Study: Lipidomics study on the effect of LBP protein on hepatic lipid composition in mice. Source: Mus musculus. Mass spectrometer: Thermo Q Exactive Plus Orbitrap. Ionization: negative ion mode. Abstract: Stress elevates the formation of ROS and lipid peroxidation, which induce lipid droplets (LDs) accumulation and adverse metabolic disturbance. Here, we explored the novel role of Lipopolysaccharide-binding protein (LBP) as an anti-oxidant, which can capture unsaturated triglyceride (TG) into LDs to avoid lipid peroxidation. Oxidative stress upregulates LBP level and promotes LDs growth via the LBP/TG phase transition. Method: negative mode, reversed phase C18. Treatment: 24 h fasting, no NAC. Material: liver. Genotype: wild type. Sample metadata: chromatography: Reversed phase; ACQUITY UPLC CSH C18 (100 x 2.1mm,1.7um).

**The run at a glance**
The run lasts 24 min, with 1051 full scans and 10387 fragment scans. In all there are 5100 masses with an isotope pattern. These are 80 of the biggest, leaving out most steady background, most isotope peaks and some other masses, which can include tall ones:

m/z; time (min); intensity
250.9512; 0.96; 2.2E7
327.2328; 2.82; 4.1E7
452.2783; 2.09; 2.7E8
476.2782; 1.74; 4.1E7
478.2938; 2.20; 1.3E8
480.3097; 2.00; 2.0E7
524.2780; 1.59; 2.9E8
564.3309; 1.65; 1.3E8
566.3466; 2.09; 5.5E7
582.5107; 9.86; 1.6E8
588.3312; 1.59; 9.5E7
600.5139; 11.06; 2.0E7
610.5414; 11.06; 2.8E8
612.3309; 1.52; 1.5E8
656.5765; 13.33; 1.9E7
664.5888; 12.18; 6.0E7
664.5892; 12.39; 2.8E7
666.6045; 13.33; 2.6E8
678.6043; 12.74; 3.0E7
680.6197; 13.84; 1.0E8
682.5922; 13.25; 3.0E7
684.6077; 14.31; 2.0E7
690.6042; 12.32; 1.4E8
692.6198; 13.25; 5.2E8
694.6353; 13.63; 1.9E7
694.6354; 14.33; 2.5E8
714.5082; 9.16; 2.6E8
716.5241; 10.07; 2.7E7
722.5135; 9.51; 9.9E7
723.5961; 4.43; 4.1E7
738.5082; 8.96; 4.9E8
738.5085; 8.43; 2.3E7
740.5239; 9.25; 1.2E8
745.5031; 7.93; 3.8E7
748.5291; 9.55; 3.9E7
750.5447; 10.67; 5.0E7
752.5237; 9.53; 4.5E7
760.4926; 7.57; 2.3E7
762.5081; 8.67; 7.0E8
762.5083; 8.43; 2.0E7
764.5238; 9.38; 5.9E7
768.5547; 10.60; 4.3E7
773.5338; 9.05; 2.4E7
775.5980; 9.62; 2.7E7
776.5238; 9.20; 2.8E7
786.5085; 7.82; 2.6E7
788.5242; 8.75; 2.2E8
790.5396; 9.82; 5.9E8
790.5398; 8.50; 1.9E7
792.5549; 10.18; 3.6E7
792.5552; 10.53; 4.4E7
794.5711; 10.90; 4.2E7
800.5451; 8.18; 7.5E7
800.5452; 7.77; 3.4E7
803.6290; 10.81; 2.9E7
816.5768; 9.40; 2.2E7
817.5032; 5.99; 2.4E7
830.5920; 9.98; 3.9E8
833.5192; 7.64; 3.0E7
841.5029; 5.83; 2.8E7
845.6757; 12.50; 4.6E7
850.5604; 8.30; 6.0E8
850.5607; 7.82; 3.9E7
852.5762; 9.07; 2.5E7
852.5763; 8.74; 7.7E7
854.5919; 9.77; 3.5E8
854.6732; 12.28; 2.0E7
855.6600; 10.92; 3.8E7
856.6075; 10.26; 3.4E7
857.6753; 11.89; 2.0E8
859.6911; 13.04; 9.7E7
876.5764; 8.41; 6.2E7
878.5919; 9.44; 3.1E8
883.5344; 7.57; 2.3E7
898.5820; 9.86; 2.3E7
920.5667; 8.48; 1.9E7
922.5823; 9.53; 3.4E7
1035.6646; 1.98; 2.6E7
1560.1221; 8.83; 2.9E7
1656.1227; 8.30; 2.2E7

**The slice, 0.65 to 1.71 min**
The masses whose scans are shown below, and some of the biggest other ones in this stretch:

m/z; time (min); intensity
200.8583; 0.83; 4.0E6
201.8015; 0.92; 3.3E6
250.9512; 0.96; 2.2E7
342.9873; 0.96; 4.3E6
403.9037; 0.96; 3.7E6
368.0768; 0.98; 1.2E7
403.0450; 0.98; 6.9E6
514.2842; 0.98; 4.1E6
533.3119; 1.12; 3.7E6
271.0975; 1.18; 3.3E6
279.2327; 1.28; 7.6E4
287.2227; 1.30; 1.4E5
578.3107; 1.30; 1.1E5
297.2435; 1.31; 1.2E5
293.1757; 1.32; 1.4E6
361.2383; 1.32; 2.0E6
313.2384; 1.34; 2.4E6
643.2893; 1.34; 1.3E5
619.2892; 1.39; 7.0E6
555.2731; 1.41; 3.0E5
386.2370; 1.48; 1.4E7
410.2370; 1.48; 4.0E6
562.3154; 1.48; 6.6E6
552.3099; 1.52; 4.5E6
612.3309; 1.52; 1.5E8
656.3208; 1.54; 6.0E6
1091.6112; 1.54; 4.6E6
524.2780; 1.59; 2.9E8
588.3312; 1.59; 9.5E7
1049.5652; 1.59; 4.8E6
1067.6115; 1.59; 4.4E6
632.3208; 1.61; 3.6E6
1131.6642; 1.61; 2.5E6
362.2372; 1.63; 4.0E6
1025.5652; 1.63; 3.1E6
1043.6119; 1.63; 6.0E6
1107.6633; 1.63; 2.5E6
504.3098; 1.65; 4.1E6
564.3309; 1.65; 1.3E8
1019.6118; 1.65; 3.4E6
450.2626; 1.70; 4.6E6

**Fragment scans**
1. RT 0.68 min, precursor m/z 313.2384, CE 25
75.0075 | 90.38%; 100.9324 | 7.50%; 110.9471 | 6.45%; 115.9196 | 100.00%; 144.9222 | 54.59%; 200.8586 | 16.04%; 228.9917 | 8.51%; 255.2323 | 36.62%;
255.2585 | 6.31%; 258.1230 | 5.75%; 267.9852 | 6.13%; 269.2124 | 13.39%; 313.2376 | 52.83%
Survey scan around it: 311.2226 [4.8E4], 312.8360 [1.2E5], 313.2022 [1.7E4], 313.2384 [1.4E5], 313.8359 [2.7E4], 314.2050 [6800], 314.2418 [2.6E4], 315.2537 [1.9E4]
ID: Ion C18H33O4-, likely [M-H]- of C18H34O4; structure open. The spectrum may be mixed.

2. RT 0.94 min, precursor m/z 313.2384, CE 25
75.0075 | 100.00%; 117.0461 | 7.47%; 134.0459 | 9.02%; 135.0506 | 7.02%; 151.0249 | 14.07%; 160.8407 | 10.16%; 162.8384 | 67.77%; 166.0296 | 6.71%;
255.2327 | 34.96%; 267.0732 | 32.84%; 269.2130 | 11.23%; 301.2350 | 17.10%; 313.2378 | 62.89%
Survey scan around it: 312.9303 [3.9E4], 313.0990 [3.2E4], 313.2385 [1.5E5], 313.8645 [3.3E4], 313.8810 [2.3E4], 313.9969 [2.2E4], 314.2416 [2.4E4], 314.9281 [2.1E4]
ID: Ion formula probably C18H33O4-.

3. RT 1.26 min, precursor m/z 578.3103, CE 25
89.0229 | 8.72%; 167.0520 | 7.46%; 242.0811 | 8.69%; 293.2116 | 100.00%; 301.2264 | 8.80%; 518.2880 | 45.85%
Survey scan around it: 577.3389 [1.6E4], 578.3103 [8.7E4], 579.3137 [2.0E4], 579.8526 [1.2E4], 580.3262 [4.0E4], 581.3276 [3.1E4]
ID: Ion formula C27H49NO10P-; adduct and structure open. Confidence 1.00. Class: Glycerophospholipids.

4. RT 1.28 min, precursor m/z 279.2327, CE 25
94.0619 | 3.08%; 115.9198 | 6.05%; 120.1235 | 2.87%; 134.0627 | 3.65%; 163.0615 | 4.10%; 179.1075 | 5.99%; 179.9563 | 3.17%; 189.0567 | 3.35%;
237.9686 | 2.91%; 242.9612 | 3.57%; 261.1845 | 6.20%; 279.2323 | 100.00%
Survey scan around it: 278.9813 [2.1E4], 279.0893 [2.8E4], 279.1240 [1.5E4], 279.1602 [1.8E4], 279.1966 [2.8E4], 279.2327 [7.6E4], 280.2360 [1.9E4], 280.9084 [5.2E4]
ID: Ion formula probably C18H31O2-. A better scan would help confirm this. The spectrum may be mixed.

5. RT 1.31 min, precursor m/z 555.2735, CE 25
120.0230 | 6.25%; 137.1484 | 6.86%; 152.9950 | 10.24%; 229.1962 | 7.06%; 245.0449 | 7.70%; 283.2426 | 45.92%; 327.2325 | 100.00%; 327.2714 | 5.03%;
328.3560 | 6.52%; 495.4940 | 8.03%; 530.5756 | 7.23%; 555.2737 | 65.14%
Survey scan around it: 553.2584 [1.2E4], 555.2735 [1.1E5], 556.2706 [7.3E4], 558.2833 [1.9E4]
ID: A weak lead: LPG 22:6, C28H45O9P, [M-H]-. Confidence 0.66.

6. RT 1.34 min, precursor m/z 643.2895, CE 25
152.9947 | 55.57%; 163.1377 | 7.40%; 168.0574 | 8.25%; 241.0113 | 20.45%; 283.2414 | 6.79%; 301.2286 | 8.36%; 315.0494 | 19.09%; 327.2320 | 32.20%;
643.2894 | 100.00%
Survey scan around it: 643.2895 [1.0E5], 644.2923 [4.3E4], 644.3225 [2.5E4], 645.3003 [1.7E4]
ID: Lipid: LPI 22:6 (C31H49O12P, [M-H]-). The chain is known only by its carbons and double bonds.

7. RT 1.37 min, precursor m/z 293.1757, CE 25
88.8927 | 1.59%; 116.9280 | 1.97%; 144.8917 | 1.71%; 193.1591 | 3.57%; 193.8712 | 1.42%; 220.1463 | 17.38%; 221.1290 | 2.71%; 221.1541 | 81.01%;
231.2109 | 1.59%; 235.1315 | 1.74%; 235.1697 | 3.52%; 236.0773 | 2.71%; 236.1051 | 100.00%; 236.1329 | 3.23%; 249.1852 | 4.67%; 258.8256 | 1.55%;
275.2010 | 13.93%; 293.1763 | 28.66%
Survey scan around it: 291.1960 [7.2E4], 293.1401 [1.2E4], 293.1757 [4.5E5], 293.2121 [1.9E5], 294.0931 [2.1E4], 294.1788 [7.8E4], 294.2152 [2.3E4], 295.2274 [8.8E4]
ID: Ion formula C17H25O4-; adduct and structure open. Confidence 1.00.

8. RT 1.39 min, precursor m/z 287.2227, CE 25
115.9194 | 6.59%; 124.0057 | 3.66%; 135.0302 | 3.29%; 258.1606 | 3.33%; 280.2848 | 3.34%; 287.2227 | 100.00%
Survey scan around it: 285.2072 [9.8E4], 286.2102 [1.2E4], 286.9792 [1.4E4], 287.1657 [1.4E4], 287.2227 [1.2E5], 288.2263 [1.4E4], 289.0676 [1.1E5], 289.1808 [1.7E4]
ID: Ion formula probably C16H31O4-.

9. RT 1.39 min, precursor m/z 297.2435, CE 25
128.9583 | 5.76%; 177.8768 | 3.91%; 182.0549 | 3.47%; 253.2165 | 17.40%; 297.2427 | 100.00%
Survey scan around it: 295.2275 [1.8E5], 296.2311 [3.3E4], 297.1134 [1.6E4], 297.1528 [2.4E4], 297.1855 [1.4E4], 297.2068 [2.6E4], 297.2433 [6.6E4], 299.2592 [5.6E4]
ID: Ion formula C18H33O3-; adduct and structure open. Confidence 0.93.

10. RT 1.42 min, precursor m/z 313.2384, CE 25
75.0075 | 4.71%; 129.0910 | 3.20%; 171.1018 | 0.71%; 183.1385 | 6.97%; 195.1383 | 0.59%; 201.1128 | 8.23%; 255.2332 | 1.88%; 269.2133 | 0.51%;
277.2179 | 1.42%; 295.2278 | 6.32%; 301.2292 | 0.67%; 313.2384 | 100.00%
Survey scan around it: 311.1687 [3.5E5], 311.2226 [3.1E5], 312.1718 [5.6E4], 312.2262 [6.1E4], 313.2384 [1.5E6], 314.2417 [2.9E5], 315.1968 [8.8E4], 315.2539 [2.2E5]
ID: Losses from the precursor: H2O to 295.2278, 2 H2O to 277.2179. Likely the lipid FA 18:1;O2 (C18H34O4, [M-H]-). Confidence 0.79.

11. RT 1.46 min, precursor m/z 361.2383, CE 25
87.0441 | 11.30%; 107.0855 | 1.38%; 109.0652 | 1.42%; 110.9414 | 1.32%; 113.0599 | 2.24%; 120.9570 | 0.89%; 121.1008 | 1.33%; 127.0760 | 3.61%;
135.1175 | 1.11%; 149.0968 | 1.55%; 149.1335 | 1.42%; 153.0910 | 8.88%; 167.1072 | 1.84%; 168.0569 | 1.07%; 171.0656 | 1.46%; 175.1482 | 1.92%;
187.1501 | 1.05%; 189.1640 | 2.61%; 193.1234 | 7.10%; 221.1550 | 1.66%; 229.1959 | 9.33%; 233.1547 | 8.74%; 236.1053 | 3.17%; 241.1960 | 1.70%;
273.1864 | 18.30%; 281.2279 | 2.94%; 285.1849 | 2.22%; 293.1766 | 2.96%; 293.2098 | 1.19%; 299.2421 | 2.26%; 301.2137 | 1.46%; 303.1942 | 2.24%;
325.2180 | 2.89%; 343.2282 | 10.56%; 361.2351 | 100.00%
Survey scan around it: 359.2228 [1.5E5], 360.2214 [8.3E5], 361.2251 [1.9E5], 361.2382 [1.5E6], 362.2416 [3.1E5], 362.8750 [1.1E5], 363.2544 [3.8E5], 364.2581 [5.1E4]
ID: Losses from the precursor: H2O to 343.2282, C5H8O4 to 229.1959.

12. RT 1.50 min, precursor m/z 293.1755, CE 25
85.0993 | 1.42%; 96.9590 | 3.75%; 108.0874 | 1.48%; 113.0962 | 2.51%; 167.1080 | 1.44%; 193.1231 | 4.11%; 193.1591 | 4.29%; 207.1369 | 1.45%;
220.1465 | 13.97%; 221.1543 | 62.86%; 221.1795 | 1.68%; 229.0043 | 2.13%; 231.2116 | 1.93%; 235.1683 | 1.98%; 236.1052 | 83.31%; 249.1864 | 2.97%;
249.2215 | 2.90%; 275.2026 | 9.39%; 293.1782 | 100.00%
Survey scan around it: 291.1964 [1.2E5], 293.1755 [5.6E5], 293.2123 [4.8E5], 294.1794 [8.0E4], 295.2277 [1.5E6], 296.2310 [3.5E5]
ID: Tentative formulas, best first: C17H25O4- 0.80.

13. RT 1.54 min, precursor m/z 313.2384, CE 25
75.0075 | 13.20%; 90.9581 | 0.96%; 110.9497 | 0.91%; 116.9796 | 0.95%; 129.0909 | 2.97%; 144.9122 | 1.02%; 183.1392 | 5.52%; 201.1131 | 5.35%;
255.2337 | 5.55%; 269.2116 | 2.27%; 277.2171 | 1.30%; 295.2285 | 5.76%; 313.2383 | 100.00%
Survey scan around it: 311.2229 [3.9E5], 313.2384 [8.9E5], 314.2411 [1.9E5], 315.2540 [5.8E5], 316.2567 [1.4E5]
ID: Losses from the precursor: H2O to 295.2285. Ion C18H33O4-, likely [M-H]- of C18H34O4; structure open. Confidence 0.92.

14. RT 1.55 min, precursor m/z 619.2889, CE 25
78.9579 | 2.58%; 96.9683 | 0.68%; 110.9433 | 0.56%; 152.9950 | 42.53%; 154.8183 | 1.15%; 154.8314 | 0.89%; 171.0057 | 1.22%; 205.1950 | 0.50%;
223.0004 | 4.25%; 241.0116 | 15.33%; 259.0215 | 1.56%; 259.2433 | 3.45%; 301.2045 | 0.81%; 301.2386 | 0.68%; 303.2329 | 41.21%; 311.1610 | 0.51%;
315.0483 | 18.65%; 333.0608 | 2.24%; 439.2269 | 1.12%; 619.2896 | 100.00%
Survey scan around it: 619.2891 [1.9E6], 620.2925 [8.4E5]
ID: lysophosphatidylinositol; LPI 20:4; C29H49O12P; [M-H]-. The chain is known only by its carbons and double bonds.

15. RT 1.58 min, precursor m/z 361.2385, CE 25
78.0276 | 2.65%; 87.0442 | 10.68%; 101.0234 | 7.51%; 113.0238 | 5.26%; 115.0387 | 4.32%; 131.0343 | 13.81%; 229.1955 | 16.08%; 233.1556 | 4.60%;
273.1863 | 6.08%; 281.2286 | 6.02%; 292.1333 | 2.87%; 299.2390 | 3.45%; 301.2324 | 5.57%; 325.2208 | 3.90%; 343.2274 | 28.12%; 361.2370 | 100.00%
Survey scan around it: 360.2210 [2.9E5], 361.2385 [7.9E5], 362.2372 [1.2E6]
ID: Losses from the precursor: H2O to 343.2274, C5H8O4 to 229.1955. A weak lead: FA 22:5;O2, C22H34O4, [M-H]-. Confidence 0.61.

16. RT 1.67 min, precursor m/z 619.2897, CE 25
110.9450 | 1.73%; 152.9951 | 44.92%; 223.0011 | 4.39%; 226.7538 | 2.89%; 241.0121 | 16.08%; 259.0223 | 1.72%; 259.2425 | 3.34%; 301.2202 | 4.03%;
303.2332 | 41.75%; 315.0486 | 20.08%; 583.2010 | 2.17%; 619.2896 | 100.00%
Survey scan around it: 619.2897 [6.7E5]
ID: Level 3: LPI 20:4 | C29H49O12P | [M-H]-.

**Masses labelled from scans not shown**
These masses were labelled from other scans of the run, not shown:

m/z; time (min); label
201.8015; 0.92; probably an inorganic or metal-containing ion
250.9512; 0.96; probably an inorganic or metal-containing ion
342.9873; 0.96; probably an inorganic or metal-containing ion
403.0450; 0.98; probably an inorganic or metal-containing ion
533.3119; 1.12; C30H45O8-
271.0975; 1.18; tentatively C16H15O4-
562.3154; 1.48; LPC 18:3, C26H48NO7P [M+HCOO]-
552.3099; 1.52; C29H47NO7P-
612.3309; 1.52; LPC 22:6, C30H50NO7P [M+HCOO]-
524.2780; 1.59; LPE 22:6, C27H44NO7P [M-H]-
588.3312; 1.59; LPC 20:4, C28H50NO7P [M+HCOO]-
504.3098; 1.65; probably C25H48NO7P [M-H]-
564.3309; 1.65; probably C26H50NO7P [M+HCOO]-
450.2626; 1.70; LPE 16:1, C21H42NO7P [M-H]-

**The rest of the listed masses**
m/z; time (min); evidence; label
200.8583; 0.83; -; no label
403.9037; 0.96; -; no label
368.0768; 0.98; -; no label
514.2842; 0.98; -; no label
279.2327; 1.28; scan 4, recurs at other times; tentatively C18H31O2- (the spectrum may be mixed) (perhaps background, or a peak's tail)
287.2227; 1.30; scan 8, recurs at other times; tentatively C16H31O4- (perhaps background, or a peak's tail)
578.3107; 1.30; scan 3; C27H49NO10P-
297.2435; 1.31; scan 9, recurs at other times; C18H33O3- (perhaps background, or a peak's tail)
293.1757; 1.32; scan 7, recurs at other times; C17H25O4- (perhaps background, or a peak's tail)
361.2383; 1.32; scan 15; tentatively FA 22:5;O2, C22H34O4 [M-H]-
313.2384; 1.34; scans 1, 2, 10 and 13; likely FA 18:1;O2, C18H34O4 [M-H]-
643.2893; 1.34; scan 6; LPI 22:6, C31H49O12P [M-H]-
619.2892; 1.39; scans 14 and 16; LPI 20:4, C29H49O12P [M-H]-
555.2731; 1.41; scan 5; tentatively LPG 22:6, C28H45O9P [M-H]-
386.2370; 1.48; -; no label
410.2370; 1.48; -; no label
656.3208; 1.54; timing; probably [M+HCOO+HCOONa]- of the molecule that gives 588.3312 (LPC 20:4)
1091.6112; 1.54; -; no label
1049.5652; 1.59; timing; probably [2M-H]- of the molecule that gives 524.2780 (LPE 22:6)
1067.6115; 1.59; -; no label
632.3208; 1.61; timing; probably [M+HCOO+HCOONa]- of the molecule that gives 564.3309 (C26H50NO7P)
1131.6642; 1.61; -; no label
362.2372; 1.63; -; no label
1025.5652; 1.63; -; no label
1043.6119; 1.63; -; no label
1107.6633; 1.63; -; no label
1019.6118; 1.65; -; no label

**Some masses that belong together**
- At 1.59 min, 2 masses probably come from one molecule, LPE 22:6 (C27H44NO7P): 524.2780 [M-H]- and 1049.5652 [2M-H]-.
- At 1.59 min, 2 masses probably come from one molecule, LPC 20:4 (C28H50NO7P): 588.3312 [M+HCOO]- and 656.3208 [M+HCOO+HCOONa]-.
- At 1.65 min, 2 masses probably come from one molecule, C26H50NO7P: 564.3309 [M+HCOO]- and 632.3208 [M+HCOO+HCOONa]-.